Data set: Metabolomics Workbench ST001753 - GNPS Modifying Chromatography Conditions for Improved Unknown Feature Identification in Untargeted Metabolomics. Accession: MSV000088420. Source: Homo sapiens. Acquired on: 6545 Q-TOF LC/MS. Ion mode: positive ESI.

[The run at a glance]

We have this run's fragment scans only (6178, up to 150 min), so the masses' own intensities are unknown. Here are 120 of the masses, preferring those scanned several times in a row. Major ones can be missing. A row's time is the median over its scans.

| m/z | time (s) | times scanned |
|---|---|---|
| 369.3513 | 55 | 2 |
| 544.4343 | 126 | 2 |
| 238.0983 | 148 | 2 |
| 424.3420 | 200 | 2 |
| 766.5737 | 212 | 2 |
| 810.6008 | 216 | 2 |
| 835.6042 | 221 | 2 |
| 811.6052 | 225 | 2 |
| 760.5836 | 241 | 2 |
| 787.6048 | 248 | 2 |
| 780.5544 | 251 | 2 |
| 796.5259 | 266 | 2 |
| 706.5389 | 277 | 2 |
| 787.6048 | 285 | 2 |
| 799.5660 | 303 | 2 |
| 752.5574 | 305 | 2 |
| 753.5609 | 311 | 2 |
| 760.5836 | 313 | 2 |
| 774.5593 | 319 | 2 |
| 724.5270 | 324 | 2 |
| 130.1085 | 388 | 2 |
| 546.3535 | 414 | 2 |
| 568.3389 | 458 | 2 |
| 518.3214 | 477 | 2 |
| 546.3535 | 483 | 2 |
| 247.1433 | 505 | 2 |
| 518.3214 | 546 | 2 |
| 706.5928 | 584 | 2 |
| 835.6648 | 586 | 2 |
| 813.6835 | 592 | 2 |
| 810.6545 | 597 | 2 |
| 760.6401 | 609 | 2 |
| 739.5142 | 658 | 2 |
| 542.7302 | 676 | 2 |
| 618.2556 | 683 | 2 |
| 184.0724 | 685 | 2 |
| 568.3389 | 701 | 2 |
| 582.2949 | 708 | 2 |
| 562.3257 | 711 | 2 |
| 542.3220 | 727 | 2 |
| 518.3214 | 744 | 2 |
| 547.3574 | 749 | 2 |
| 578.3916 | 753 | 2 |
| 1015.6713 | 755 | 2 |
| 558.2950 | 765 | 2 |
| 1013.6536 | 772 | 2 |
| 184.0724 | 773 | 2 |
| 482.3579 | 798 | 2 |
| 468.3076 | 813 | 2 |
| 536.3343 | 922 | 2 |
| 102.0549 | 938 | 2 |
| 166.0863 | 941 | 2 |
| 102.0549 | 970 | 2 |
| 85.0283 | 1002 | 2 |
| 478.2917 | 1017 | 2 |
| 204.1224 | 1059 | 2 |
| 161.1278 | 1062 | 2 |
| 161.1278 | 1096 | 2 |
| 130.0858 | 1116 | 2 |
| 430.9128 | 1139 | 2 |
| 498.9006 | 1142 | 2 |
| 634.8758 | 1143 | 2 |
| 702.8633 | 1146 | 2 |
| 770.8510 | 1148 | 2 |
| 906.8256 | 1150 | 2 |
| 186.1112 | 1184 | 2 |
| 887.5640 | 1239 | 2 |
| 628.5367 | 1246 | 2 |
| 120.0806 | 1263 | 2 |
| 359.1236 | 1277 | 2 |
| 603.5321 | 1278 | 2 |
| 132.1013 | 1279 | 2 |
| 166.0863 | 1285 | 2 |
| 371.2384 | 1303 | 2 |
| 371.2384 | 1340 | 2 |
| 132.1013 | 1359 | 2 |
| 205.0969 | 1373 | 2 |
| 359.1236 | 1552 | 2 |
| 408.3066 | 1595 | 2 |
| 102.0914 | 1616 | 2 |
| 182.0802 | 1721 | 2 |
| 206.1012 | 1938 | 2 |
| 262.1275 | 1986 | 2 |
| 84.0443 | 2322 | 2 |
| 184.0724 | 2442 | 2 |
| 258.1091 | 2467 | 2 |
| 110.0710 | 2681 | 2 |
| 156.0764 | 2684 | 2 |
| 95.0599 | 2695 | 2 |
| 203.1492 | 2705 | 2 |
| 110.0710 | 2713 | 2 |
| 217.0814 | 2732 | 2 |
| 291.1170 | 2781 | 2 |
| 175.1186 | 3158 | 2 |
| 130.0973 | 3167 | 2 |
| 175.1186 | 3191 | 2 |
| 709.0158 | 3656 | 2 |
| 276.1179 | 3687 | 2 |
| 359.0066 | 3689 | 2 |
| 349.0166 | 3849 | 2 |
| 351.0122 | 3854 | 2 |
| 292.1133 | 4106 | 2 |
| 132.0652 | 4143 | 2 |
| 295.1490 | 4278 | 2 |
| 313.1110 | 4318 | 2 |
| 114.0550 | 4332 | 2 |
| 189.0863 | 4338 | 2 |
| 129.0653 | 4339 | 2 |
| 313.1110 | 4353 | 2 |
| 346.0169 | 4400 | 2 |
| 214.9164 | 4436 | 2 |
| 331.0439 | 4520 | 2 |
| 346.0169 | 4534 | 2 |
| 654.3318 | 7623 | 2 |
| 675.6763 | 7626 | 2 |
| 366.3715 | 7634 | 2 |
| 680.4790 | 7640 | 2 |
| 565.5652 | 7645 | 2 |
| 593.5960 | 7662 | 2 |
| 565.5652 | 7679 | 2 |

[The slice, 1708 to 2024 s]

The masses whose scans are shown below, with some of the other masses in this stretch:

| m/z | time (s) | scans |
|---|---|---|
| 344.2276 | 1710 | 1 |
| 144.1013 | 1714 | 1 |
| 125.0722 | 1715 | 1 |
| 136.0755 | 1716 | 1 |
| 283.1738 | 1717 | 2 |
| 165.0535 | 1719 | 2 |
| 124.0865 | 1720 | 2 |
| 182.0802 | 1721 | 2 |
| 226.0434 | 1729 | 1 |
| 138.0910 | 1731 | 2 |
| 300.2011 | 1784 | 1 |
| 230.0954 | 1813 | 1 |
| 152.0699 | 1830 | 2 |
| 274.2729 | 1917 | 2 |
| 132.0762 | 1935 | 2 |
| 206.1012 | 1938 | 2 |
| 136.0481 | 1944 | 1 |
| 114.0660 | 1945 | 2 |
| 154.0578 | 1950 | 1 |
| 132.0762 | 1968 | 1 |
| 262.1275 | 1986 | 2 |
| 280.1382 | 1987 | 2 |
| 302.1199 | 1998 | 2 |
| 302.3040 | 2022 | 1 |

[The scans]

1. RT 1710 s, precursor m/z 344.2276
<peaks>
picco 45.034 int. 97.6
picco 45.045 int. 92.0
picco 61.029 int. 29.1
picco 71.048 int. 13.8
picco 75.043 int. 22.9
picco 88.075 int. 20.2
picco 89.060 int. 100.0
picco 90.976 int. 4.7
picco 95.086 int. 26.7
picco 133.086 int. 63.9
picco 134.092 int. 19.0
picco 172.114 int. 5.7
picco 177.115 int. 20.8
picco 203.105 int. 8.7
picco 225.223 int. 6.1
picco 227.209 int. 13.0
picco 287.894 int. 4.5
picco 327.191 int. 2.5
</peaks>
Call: Composition C14H34NO8+; not identified further. Likely class: Organooxygen compounds.
Peaks: 177.115 C11H15NO+• | 133.086 C6H13O3+ | 95.086 C7H11+ | 89.060 C4H9O2+ | 75.043 C3H7O2+ | 71.048 C4H7O+ | 61.029 C2H5O2+

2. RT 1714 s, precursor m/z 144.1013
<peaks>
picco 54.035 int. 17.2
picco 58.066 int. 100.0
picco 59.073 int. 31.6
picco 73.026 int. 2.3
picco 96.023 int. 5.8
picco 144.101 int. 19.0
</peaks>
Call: Composition C7H14NO2+; not identified further.
Peaks: 144.101 C7H14NO2+ (precursor) | 58.066 C3H8N+

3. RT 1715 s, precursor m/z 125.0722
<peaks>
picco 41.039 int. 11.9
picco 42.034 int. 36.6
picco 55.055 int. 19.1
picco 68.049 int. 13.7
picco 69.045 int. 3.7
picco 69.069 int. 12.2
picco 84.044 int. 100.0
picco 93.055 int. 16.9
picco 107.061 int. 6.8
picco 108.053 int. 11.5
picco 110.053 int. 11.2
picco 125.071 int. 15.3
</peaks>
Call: Composition C6H9N2O+; not identified further.
Peaks: 125.071 C6H9N2O+ (precursor) | 84.044 C4H6NO+ | 69.069 C5H9+ | 68.049 C4H6N+ | 42.034 C2H4N+ | 41.039 C3H5+

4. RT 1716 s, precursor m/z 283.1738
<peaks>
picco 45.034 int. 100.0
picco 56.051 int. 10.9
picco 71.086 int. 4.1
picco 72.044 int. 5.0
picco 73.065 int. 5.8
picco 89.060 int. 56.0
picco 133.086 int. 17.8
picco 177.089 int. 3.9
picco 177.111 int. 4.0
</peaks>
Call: Hexaethylene glycol, OCCOCCOCCOCCOCCOCCO; C12H26O7, [M+H]+. No standard was run. Likely class: Organooxygen compounds.
Chance of each structure for C12H26O7 [M+H]+: Hexaethylene glycol, OCCOCCOCCOCCOCCOCCO: 0.95 | none of these: 0.05
Peaks: 133.086 C6H13O3+ (*CCOCCOCCO) | 89.060 C4H9O2+ (*CCOCCO) | 73.065 C4H9O+ | 71.086 C5H11+ | 45.034 C2H5O+

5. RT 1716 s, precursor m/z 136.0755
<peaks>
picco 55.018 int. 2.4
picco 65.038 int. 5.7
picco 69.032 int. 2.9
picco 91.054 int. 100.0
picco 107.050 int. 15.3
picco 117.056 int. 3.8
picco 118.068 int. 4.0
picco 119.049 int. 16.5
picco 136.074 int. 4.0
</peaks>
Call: Composition C8H10NO+; not identified further.
Peaks: 119.049 C8H7O+ | 91.054 C7H7+ | 65.038 C5H5+

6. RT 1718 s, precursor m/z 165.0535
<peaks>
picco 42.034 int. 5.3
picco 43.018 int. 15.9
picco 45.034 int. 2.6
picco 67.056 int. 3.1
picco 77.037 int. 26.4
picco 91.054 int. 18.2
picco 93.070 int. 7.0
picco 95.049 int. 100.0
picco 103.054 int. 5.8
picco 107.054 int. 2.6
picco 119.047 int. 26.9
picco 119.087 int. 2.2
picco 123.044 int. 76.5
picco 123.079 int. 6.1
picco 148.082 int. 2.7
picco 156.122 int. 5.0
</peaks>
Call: Composition C9H9O3+; not identified further.
Peaks: 123.044 C7H7O2+ | 103.054 C8H7+ | 95.049 C6H7O+ | 93.070 C7H9+ | 91.054 C7H7+ | 43.018 C2H3O+

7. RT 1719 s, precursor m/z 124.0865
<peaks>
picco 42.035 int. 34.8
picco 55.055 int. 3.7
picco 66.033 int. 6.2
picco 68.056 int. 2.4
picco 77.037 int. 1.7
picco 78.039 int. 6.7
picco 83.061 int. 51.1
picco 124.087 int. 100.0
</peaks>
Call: Composition C6H10N3+; not identified further.
Peaks: 124.087 C6H10N3+ (precursor) | 83.061 C4H7N2+ | 66.033 C4H4N+ | 55.055 C4H7+ | 42.035 C2H4N+

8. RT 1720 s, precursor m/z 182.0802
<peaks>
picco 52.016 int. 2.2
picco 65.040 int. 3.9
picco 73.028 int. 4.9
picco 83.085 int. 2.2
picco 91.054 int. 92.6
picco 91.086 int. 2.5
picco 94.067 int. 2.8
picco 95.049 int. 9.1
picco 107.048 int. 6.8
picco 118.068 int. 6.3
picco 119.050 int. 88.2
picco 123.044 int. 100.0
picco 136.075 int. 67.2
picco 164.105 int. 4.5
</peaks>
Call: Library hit: Tyrosine; C9H11NO3; [M+H]+; NC(Cc1ccc(O)cc1)C(=O)O. (Organic acids and derivatives / Carboxylic acids and derivatives).
Peaks: 136.075 C8H10NO+ tyrosine immonium | 123.044 C7H7O2+ | 119.050 C8H7O+ | 95.049 C6H7O+ (*c1ccc(O)cc1) | 91.054 C7H7+ benzyl/tropylium

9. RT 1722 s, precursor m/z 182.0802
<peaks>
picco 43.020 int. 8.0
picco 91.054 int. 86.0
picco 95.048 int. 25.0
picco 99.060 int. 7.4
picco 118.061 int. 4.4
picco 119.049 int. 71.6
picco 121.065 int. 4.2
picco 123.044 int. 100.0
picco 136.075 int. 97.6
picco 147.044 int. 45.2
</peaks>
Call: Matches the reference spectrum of Tyrosine. Formula C9H11NO3, ion [M+H]+, structure NC(Cc1ccc(O)cc1)C(=O)O.
Peaks: 147.044 C9H7O2+ | 136.075 C8H10NO+ tyrosine immonium | 123.044 C7H7O2+ | 119.049 C8H7O+ | 95.048 C6H7O+ (*c1ccc(O)cc1) | 91.054 C7H7+ benzyl/tropylium

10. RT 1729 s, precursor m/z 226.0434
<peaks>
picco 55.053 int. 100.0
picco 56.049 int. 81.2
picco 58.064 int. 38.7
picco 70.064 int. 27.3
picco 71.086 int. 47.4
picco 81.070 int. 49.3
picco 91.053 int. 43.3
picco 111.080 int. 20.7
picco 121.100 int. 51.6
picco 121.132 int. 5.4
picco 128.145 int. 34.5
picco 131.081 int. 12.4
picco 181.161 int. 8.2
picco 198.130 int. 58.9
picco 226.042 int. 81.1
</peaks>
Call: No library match. No formula scored well.

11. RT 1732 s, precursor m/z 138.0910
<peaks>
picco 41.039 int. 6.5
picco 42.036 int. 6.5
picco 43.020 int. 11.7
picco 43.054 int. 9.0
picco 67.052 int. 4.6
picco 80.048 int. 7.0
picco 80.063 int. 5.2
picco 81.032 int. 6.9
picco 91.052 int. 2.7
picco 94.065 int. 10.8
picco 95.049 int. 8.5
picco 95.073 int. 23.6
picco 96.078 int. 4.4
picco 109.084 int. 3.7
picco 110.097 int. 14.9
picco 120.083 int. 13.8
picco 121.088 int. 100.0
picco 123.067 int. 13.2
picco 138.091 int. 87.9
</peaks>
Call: Ion C8H12NO+, likely [M+H]+ of C8H11NO; structure open.
Chance of each structure: 2,4,6-Trimethylpyridine 1-oxide, Cc1cc(C)[n+]([O-])c(C)c1 as [M+H]+: 0.25 | 1-hydroxy-2,4,5-trimethylpyridin-1-ium, Cc1cc(C)[n+](O)cc1C as [M]+: 0.13 | 1-hydroxy-2,3,6-trimethylpyridin-1-ium, Cc1ccc(C)[n+](O)c1C as [M]+: 0.09 | 1-hydroxy-2,3,4-trimethylpyridin-1-ium, Cc1cc[n+](O)c(C)c1C as [M]+: 0.07 | 2,3,5-trimethyl-1-oxidopyridin-1-ium, Cc1cc(C)c(C)[n+]([O-])c1 as [M+H]+: 0.04 | none of these: 0.42
Peaks: 138.091 C8H12NO+ (precursor) | 123.067 C7H9NO+• | 121.088 C8H11N+• | 110.097 C7H12N+ | 95.049 C6H7O+ | 94.065 C6H8N+ | 81.032 C5H5O+ | 43.054 C3H7+ | 41.039 C3H5+

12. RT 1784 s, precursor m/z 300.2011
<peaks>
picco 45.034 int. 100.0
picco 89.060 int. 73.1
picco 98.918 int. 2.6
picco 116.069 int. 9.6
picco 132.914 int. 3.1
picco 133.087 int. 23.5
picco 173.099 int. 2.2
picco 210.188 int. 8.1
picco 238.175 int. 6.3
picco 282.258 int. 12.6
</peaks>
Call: Composition C12H30NO7+; not identified further.
Peaks: 89.060 C4H9O2+ | 45.034 C2H5O+

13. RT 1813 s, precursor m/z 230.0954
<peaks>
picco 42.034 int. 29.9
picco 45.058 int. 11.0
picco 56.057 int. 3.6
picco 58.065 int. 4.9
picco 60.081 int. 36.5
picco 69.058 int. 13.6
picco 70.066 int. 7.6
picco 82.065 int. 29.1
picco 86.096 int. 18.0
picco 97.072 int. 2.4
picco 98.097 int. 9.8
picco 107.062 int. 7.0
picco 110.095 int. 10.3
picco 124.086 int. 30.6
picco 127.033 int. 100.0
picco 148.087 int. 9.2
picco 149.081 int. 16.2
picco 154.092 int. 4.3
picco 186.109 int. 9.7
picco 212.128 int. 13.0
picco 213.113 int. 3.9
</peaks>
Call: Composition C9H16N3O2S+; not identified further. Likely class: Carboxylic acids and derivatives.
Peaks: 148.087 C8H10N3+ | 127.033 C5H7N2S+ | 124.086 C6H10N3+ | 110.095 C7H12N+ | 86.096 C5H12N+ | 82.065 C5H8N+ | 60.081 C3H10N+ | 58.065 C3H8N+ | 42.034 C2H4N+

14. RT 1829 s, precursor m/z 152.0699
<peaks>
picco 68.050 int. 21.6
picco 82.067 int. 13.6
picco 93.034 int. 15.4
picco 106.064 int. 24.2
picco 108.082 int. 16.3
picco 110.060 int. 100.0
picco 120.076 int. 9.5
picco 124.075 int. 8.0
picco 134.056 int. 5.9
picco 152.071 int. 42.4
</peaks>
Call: Likely Acetaminophen, CC(=O)Nc1ccc(O)cc1 (C8H9NO2, [M+H]+).
Chance of each structure for C8H9NO2 [M+H]+: Acetaminophen, CC(=O)Nc1ccc(O)cc1: 0.79 | none of these: 0.21
Peaks: 152.071 C8H10NO2+ (precursor) | 124.075 C7H10NO+ | 110.060 C6H8NO+ | 106.064 C7H8N+ | 68.050 C4H6N+

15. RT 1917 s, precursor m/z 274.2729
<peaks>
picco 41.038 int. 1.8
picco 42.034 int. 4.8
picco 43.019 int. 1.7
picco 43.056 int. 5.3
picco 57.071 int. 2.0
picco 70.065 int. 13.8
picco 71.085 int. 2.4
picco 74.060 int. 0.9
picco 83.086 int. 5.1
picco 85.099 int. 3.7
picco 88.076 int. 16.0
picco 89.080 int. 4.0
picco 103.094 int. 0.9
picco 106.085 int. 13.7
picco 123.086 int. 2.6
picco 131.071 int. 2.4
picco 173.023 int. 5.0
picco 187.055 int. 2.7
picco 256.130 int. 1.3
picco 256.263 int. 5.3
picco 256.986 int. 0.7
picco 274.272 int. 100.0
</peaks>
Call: Composition C16H36NO2+; not identified further.
Peaks: 274.272 C16H36NO2+ (precursor) | 256.263 C16H34NO+ | 106.085 C4H12NO2+ | 88.076 C4H10NO+ | 83.086 C6H11+ | 74.060 C3H8NO+ | 71.085 C5H11+ | 70.065 C4H8N+ | 42.034 C2H4N+ | 41.038 C3H5+

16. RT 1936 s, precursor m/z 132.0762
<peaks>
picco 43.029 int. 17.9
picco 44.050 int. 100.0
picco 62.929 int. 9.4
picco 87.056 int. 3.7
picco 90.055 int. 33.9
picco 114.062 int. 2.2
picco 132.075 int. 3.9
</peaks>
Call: Putatively Creatine (C4H9N3O2, [M+H]+): CN(CC(=O)O)C(=N)N.
Peaks: 132.075 C4H10N3O2+ (precursor) | 90.055 C3H8NO2+ | 44.050 C2H6N+

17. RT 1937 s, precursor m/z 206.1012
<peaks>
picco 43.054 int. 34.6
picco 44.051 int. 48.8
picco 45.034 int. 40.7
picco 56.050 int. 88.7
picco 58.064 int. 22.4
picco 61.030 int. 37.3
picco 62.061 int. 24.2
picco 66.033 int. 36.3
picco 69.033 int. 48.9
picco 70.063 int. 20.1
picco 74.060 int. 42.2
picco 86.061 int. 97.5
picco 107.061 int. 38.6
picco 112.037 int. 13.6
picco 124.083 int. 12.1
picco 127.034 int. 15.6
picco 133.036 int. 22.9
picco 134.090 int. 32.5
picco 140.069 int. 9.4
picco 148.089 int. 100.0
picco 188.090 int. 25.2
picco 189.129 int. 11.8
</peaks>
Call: Best ion formula, uncertain: C8H16NO5+.
Peaks: 86.061 C4H8NO+ | 74.060 C3H8NO+ | 69.033 C4H5O+ | 66.033 C4H4N+ | 58.064 C3H8N+ | 56.050 C3H6N+ | 45.034 C2H5O+ | 43.054 C3H7+

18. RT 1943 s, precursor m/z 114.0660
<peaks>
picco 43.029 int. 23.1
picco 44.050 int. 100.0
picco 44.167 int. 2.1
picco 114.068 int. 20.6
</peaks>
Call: Likely Creatinine, CN1CC(=O)NC1=N (C4H7N3O, [M+H]+).
Chance of each structure for C4H7N3O [M+H]+: Creatinine, CN1CC(=O)NC1=N: 0.71 | none of these: 0.29
Peaks: 44.050 C2H6N+

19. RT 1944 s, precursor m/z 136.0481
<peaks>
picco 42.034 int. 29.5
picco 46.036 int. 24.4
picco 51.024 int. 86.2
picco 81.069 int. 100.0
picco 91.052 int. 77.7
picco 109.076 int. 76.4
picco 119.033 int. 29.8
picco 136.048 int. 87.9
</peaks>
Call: Comes out with scan 18, and the two masses fit one molecule, C4H7N3O, as [M+H]+ there and [M+Na]+ here. That would make the ion C4H7N3NaO+.

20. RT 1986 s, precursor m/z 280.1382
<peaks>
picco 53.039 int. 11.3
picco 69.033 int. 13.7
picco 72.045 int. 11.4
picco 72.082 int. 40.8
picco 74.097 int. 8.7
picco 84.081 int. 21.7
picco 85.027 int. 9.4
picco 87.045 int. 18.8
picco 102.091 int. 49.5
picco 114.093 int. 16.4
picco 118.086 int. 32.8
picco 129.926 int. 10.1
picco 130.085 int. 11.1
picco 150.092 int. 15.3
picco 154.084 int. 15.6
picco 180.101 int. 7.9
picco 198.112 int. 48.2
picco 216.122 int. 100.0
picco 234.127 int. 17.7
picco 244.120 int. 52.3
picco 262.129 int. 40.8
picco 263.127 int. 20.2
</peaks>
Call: Ion C11H22NO7+, likely [M+H]+ of C11H21NO7; structure open.
Chance of each structure for C11H21NO7 [M+H]+: CC(C)C(NCC(=O)C(O)C(O)C(O)CO)C(=O)O: 0.22 | N-(1-Deoxy-1-fructosyl)valine, CC(C)C(NCC1(O)OC(CO)C(O)C1O)C(=O)O: 0.20 | N-(1-deoxy-fructopyranos-1-yl)-valine betaine, CC(C)C(NCC1(O)OCC(O)C(O)C1O)C(=O)O: 0.19 | CC(C)C(NC(C=O)C(O)C(O)C(O)CO)C(=O)O: 0.08 | none of these: 0.31
Peaks: 262.129 C11H20NO6+ | 216.122 C10H18NO4+ | 198.112 C10H16NO3+ | 180.101 C10H14NO2+ | 150.092 C9H12NO+ | 130.085 C6H12NO2+ | 118.086 C5H12NO2+ | 102.091 C5H12NO+ | 87.045 C4H7O2+ | 84.081 C5H10N+ | 72.045 C3H6NO+ | 69.033 C4H5O+ | 53.039 C4H5+

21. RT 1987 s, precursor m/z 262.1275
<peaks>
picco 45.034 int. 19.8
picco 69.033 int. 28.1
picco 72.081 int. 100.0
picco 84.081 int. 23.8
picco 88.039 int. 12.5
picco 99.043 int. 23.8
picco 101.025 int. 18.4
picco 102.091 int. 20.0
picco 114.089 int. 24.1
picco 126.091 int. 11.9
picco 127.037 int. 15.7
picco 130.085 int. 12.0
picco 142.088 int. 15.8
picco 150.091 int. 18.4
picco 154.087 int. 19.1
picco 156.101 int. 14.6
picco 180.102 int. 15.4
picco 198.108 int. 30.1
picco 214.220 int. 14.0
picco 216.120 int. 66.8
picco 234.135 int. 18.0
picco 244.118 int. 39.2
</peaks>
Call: Appears at about the same time as scan 20, and the two masses fit one molecule, C11H21NO7, as [M+H]+ there and [M+H-H2O]+ here. That would make the ion C11H20NO6+.
Peaks: 244.118 C11H18NO5+ | 234.135 C10H20NO5+ | 180.102 C10H14NO2+ | 156.101 C8H14NO2+ | 150.091 C9H12NO+ | 126.091 C7H12NO+ | 102.091 C5H12NO+ | 88.039 C3H6NO2+ | 84.081 C5H10N+ | 72.081 C4H10N+ | 69.033 C4H5O+ | 45.034 C2H5O+

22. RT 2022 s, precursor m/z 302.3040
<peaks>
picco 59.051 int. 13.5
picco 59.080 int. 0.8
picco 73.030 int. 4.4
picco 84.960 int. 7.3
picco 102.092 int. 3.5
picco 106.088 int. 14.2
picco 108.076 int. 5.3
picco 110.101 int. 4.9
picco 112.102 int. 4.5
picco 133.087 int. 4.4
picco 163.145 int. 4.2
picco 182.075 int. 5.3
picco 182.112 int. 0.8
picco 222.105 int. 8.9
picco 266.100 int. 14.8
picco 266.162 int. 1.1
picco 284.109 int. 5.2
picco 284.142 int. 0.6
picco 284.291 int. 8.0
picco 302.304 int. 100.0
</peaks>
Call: Best ion formula, uncertain: C18H40NO2+.

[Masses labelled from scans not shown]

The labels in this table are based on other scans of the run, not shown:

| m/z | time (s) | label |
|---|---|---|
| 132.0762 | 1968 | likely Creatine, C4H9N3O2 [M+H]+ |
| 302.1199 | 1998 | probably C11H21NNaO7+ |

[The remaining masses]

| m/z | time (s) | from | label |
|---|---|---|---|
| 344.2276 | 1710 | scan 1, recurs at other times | C14H34NO8+ (perhaps background, or a peak's tail) |
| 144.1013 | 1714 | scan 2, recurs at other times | C7H14NO2+ (perhaps background, or a peak's tail) |
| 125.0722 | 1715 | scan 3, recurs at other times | C6H9N2O+ (perhaps background, or a peak's tail) |
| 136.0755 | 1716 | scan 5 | C8H10NO+ |
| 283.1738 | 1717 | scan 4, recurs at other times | Hexaethylene glycol, C12H26O7 [M+H]+, usually a lab contaminant (perhaps background, or a peak's tail) |
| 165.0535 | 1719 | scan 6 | C9H9O3+ |
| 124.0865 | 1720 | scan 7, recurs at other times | C6H10N3+ (perhaps background, or a peak's tail) |
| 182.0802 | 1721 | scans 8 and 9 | putatively Tyrosine, C9H11NO3 [M+H]+ |
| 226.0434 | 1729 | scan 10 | unlabelled |
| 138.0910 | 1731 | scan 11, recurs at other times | probably C8H11NO [M+H]+ (perhaps background, or a peak's tail) |
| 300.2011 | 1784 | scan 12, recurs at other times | C12H30NO7+ (perhaps background, or a peak's tail) |
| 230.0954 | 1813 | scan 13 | C9H16N3O2S+ |
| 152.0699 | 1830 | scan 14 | likely Acetaminophen, C8H9NO2 [M+H]+ |
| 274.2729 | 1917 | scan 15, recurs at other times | C16H36NO2+ (perhaps background, or a peak's tail) |
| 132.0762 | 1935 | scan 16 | putatively Creatine, C4H9N3O2 [M+H]+ |
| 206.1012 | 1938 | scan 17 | tentatively C8H16NO5+ |
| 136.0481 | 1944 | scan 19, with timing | probably [M+Na]+ of the molecule that gives 114.0660 (likely Creatinine) |
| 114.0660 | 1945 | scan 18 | likely Creatinine, C4H7N3O [M+H]+ |
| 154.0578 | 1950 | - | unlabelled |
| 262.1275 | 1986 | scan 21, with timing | probably [M+H-H2O]+ of the molecule that gives 280.1382 (C11H21NO7) |
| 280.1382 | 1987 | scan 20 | probably C11H21NO7 [M+H]+ |
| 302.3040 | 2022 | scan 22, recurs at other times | tentatively C18H40NO2+ (perhaps background, or a peak's tail) |

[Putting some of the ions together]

- At 1945 s, 2 masses probably come from one molecule, likely Creatinine (C4H7N3O): 114.0660 [M+H]+ and 136.0481 [M+Na]+.
- At 1987 s, 2 masses probably come from one molecule, C11H21NO7: 280.1382 [M+H]+ and 262.1275 [M+H-H2O]+.